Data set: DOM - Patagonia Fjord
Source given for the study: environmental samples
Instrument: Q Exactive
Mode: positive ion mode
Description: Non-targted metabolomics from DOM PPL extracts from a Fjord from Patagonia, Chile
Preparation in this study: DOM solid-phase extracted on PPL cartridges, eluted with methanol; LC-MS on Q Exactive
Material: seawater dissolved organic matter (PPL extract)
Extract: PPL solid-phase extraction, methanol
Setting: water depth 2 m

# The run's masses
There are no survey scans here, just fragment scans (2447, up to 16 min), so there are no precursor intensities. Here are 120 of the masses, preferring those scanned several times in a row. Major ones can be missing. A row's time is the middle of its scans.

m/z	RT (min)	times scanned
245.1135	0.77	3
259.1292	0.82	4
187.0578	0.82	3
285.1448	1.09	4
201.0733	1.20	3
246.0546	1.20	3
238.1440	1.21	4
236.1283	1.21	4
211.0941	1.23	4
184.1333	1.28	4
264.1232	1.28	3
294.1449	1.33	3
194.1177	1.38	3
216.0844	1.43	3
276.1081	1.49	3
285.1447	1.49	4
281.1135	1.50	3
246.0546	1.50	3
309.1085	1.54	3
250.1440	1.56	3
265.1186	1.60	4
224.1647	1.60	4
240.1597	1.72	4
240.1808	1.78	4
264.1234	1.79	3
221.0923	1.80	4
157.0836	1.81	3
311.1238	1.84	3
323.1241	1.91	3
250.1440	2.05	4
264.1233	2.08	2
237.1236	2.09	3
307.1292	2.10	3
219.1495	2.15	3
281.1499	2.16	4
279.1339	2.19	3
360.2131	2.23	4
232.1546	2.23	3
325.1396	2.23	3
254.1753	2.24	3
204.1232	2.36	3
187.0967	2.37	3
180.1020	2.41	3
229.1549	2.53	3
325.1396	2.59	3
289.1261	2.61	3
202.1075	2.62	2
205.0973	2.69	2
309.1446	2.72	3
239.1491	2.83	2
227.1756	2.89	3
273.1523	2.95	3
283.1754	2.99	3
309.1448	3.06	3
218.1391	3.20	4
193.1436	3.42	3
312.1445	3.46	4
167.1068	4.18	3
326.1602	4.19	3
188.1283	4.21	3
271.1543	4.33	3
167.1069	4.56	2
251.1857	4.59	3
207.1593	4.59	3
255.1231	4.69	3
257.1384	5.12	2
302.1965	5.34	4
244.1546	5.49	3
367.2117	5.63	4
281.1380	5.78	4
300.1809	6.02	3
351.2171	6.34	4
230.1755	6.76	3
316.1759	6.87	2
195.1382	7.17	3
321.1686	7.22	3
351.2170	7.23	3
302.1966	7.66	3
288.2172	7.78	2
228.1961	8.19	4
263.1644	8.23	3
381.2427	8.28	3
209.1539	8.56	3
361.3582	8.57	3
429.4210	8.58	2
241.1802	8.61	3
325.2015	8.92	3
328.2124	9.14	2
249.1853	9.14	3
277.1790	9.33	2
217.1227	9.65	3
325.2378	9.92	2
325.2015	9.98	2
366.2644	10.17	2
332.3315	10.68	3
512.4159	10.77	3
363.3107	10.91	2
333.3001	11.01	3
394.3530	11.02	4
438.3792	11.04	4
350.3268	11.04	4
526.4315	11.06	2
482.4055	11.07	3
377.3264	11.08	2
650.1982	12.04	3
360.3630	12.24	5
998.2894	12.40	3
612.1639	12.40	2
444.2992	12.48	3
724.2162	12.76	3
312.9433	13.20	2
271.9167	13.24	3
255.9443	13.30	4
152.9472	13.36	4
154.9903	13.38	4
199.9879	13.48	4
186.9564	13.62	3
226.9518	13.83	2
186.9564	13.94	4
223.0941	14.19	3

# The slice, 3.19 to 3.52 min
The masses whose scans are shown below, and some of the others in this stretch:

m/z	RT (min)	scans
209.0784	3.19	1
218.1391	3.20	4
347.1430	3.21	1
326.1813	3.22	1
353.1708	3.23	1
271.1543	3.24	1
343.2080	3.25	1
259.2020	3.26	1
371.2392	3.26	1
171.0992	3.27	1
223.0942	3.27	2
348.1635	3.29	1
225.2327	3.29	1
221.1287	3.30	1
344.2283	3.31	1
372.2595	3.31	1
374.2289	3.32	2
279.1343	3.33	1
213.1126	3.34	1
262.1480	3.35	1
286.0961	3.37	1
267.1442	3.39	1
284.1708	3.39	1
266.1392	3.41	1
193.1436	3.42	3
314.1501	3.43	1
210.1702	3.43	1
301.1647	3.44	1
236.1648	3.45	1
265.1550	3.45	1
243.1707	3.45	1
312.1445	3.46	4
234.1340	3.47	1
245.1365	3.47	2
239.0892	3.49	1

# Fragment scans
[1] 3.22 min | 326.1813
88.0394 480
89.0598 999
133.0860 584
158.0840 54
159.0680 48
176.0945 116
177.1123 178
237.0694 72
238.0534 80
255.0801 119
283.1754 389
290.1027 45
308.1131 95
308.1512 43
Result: [M+H]+ of C13H27NO8; best candidate, uncertain: NC(=O)OCCOCCOCCOCCOCCOCCO. Confidence 0.65.
Fragment ions: 283.1754: C12H27O7+; 177.1123: C8H17O4+; 89.0598: C4H9O2+; 88.0394: C3H6NO2+
Structure candidates for C13H27NO8 [M+H]+, most likely first: NC(=O)OCCOCCOCCOCCOCCOCCO: 0.65; not listed: 0.35

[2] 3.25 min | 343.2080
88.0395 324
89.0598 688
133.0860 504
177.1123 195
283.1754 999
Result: Appears at about the same time as scan 1, and the two masses fit one molecule, C13H27NO8, as [M+H]+ there and [M+NH4]+ here. [M+NH4]+ of C13H27NO8; best candidate, uncertain: NC(=O)OCCOCCOCCOCCOCCOCCO. Confidence 0.62. Class: Carboxylic acids and derivatives.
Fragment ions: 283.1754: C12H27O7+; 177.1123: C8H17O4+; 89.0598: C4H9O2+; 88.0395: C3H6NO2+
Structure candidates for C13H27NO8 [M+NH4]+, most likely first: NC(=O)OCCOCCOCCOCCOCCOCCO: 0.62; not listed: 0.38

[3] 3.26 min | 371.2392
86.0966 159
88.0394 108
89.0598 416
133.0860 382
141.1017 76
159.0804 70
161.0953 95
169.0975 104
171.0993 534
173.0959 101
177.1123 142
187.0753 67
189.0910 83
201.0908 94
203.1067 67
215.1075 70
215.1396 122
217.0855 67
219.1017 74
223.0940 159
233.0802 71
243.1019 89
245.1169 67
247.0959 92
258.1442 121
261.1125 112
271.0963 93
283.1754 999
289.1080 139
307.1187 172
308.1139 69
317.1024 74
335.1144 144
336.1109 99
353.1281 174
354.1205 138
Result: By mass alone: 169.0975 C8H13N2O2+, 89.0598 C4H9O2+, 88.0394 C3H6NO2+, 86.0966 C5H12N+. Possible markers: 89.0598 (polyethylene glycol unit), 86.0966 (leucine or isoleucine immonium). No formula scored well. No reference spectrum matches.

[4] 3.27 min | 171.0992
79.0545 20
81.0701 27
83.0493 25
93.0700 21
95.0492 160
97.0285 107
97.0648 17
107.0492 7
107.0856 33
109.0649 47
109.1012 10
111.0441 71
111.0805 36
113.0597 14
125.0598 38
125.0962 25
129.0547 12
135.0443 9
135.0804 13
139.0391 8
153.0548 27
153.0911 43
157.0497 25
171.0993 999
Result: Best ion formula, uncertain: C7H16NaO3+. This ion alone may not settle the call.

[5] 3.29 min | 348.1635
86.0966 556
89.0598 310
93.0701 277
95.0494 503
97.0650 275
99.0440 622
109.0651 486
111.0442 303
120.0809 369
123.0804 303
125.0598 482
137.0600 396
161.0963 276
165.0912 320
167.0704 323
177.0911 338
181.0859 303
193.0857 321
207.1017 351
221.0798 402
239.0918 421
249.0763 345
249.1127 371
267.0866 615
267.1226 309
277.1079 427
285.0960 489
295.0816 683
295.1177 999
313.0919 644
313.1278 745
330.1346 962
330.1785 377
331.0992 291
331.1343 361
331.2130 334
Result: Comes out with scan 1, and together they fit one molecule, C13H27NO8, as [M+H]+ there and [M+Na]+ here. So this ion is probably C13H27NNaO8+.

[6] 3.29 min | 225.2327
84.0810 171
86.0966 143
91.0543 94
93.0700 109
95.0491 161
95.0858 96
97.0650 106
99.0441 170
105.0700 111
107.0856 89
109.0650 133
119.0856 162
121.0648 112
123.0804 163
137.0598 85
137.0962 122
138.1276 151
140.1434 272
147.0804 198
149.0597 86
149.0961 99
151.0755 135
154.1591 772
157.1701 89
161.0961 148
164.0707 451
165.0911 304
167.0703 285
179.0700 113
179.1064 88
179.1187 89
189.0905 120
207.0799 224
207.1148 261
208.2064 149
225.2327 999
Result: Best ion formula, uncertain: C14H29N2+. This spectrum alone may not be enough to confirm it.

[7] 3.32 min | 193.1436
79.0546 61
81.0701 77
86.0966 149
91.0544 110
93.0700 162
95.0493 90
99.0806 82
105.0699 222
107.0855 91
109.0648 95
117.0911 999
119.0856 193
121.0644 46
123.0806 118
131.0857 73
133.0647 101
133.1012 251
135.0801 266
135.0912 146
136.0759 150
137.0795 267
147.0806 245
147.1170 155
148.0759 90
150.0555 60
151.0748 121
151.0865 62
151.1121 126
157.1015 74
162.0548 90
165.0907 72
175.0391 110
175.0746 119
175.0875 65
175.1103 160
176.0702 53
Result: By mass alone: 135.0912 C8H11N2+, 117.0911 C6H13O2+, 86.0966 C5H12N+. No formula scored well. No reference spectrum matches.

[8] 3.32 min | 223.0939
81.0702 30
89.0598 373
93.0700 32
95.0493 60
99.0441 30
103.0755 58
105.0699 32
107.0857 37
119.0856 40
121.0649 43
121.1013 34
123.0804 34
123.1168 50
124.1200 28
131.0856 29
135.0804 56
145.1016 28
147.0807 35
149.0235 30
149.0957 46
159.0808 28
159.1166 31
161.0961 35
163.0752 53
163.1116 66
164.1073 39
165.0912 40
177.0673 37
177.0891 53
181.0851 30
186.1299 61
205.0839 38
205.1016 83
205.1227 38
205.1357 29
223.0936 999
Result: Best ion formula, uncertain: C10H16NaO4+. Confidence 0.67.
Fragment ions: 223.0936: precursor; 205.0839: C10H14NaO3+; 181.0851: C10H13O3+; 177.0891: C9H14NaO2+; 165.0912: C10H13O2+; 163.0752: C10H11O2+; 149.0957: C10H13O+; 147.0807: C10H11O+; 135.0804: C9H11O+; 131.0856: C10H11+; 121.0649: C8H9O+; 119.0856: C9H11+; 107.0857: C8H11+; 105.0699: C8H9+; 103.0755: C5H11O2+; 99.0441: C5H7O2+; 95.0493: C6H7O+; 93.0700: C7H9+; 89.0598: C4H9O2+; 81.0702: C6H9+

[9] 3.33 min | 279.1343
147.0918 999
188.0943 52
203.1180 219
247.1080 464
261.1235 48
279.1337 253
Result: [M+H]+ of C14H18N2O4; best candidate, uncertain: alpha-ribazole, Cc1cc2ncn(C3OC(CO)C(O)C3O)c2cc1C. Confidence 0.70.
Fragment ions: 279.1337: precursor; 261.1235: C14H17N2O3+; 247.1080: C13H15N2O3+; 203.1180: C12H15N2O+; 147.0918: C9H11N2+
Structure candidates for C14H18N2O4 [M+H]+, most likely first: alpha-ribazole, Cc1cc2ncn(C3OC(CO)C(O)C3O)c2cc1C: 0.70; not listed: 0.30

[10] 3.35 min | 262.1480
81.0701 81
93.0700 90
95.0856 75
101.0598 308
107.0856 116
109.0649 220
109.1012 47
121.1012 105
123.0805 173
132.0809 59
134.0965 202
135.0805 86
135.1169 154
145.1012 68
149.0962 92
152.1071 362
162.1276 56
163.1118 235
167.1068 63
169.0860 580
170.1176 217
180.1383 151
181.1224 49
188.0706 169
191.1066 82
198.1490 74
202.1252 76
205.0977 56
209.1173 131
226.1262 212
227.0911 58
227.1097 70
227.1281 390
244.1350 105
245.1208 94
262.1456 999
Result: Mass differences fit NH3 to 245.1208, H2O + NH3 to 227.1097, 2 H2O to 226.1262. By mass alone: 170.1176 C9H16NO2+, 109.1012 C8H13+, 101.0598 C5H9O2+, 95.0856 C7H11+, 81.0701 C6H9+. No formula scored well. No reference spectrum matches.

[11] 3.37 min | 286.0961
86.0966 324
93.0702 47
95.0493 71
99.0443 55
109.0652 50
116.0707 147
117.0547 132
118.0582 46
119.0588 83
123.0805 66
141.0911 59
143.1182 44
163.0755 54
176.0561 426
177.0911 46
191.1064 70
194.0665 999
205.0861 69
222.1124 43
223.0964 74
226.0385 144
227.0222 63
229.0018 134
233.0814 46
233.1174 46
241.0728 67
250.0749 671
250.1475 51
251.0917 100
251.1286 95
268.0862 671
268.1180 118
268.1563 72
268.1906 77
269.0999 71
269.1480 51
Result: Mass differences fit H2O to 268.0862, 2 H2O to 250.0749. By mass alone: 141.0911 C8H13O2+, 117.0547 C5H9O3+, 116.0707 C5H10NO2+, 109.0652 C7H9O+, 99.0443 C5H7O2+, 95.0493 C6H7O+, 86.0966 C5H12N+. Possible markers: 86.0966 (leucine or isoleucine immonium). No formula scored well. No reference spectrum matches.

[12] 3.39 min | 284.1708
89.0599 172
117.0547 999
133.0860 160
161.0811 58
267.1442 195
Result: [M+NH4]+ of C11H22O7; best candidate, uncertain: COC(=O)COCCOCCOCCOCCO. Confidence 0.69.
Fragment ions: 267.1442: C11H23O7+; 117.0547: C5H9O3+; 89.0599: C4H9O2+
Structure candidates for C11H22O7 [M+NH4]+, most likely first: COC(=O)COCCOCCOCCOCCO: 0.69; not listed: 0.31

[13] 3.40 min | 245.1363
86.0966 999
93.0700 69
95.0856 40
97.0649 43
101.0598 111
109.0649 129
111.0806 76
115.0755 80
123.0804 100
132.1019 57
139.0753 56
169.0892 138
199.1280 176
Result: By mass alone: 93.0700 C7H9+, 86.0966 C5H12N+. Possible markers: 86.0966 (leucine or isoleucine immonium). No formula scored well. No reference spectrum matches.

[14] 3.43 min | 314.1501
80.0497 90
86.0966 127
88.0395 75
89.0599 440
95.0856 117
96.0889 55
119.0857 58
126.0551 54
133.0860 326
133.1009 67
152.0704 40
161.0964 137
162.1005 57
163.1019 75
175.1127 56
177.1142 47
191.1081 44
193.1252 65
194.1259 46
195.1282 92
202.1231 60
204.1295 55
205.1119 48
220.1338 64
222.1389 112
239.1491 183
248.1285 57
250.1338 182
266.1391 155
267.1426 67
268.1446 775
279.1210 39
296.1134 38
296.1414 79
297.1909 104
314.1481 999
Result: Mass differences fit CH2O2 to 268.1446, CH2O2 + H2O to 250.1338. By mass alone: 152.0704 C8H10NO2+, 126.0551 C6H8NO2+, 119.0857 C9H11+, 95.0856 C7H11+, 89.0599 C4H9O2+, 88.0395 C3H6NO2+, 86.0966 C5H12N+, 80.0497 C5H6N+. Possible markers: 89.0599 (polyethylene glycol unit), 86.0966 (leucine or isoleucine immonium). No formula scored well. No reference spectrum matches.

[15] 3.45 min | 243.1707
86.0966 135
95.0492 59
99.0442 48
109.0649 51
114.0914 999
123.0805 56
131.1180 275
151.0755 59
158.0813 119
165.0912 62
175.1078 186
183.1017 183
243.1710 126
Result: Ion C12H23N2O3+, likely [M+H]+ of C12H22N2O3; structure open. Confidence 0.84.
Fragment ions: 243.1710: precursor; 183.1017: C10H15O3+; 175.1078: C7H15N2O3+; 165.0912: C10H13O2+; 158.0813: C7H12NO3+; 151.0755: C9H11O2+; 131.1180: C6H15N2O+; 114.0914: C6H12NO+; 109.0649: C7H9O+; 99.0442: C5H7O2+; 95.0492: C6H7O+; 86.0966: C5H12N+

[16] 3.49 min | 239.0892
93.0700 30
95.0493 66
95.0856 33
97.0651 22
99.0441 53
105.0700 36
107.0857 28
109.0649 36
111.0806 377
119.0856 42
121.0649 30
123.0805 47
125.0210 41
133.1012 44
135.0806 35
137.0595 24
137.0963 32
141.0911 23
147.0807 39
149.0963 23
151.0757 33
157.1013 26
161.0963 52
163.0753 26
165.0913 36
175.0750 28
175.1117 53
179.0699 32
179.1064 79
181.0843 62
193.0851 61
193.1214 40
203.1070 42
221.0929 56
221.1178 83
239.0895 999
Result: Ion C10H16NaO5+, likely [M+Na]+ of C10H16O5; structure open. Confidence 0.83.
Fragment ions: 239.0895: precursor; 181.0843: C8H14NaO3+; 179.0699: C10H11O3+; 165.0913: C10H13O2+; 163.0753: C10H11O2+; 151.0757: C9H11O2+; 147.0807: C10H11O+; 141.0911: C8H13O2+; 137.0963: C9H13O+; 137.0595: C8H9O2+; 135.0806: C9H11O+; 125.0210: C4H6NaO3+; 121.0649: C8H9O+; 119.0856: C9H11+; 111.0806: C7H11O+; 109.0649: C7H9O+; 107.0857: C8H11+; 105.0700: C8H9+; 99.0441: C5H7O2+; 97.0651: C6H9O+; 95.0856: C7H11+; 95.0493: C6H7O+; 93.0700: C7H9+

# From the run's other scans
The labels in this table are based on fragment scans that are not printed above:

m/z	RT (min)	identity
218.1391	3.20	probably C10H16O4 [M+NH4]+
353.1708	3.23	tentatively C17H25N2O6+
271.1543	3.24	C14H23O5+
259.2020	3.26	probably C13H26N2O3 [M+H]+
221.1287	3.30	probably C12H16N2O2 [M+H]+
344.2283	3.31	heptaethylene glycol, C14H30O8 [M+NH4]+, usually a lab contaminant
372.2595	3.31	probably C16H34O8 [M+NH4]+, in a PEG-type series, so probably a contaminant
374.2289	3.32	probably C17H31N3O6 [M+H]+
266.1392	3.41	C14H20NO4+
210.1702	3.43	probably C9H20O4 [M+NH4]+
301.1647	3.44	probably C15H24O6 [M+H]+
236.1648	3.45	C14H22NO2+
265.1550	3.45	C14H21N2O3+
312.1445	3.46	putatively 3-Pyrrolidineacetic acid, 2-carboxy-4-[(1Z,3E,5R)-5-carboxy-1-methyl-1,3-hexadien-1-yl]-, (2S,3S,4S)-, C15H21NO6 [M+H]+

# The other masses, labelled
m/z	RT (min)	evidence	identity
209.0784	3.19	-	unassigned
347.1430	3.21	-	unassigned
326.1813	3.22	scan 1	tentatively NC(=O)OCCOCCOCCOCCOCCOCCO, C13H27NO8 [M+H]+, usually a lab contaminant
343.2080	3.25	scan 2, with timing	probably [M+NH4]+ of the molecule that gives 326.1813 (tentatively NC(=O)OCCOCCOCCOCCOCCOCCO), usually a lab contaminant
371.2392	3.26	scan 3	unassigned
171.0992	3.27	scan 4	tentatively C7H16NaO3+
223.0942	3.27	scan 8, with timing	probably [M+Na]+ of the molecule that gives 218.1391 (C10H16O4)
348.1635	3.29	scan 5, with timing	probably [M+Na]+ of the molecule that gives 326.1813 (tentatively NC(=O)OCCOCCOCCOCCOCCOCCO), usually a lab contaminant
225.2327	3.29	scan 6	tentatively C14H29N2+
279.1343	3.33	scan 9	tentatively alpha-ribazole, C14H18N2O4 [M+H]+
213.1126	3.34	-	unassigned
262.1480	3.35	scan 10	unassigned
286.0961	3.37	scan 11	unassigned
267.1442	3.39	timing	probably [M+H]+ of the molecule that gives 284.1708 (tentatively COC(=O)COCCOCCOCCOCCO), usually a lab contaminant
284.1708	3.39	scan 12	tentatively COC(=O)COCCOCCOCCOCCO, C11H22O7 [M+NH4]+, usually a lab contaminant
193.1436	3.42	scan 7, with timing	probably [M+H]+ of the molecule that gives 210.1702 (C9H20O4)
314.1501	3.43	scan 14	unassigned
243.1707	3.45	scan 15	probably C12H22N2O3 [M+H]+
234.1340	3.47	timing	probably [M+NH4]+ of the molecule that gives 239.0892 (C10H16O5)
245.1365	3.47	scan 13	unassigned
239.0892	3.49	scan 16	probably C10H16O5 [M+Na]+

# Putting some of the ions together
- At 3.20 min, 2 masses probably come from one molecule, C10H16O4: 218.1391 [M+NH4]+ and 223.0942 [M+Na]+.
- At 3.22 min, 3 masses probably come from one molecule, tentatively NC(=O)OCCOCCOCCOCCOCCOCCO (C13H27NO8), usually a lab contaminant: 326.1813 [M+H]+, 348.1635 [M+Na]+ and 343.2080 [M+NH4]+.
- At 3.39 min, 2 masses probably come from one molecule, tentatively COC(=O)COCCOCCOCCOCCO (C11H22O7), usually a lab contaminant: 284.1708 [M+NH4]+ and 267.1442 [M+H]+.
- At 3.43 min, 2 masses probably come from one molecule, C9H20O4: 210.1702 [M+NH4]+ and 193.1436 [M+H]+.
- At 3.49 min, 2 masses probably come from one molecule, C10H16O5: 239.0892 [M+Na]+ and 234.1340 [M+NH4]+.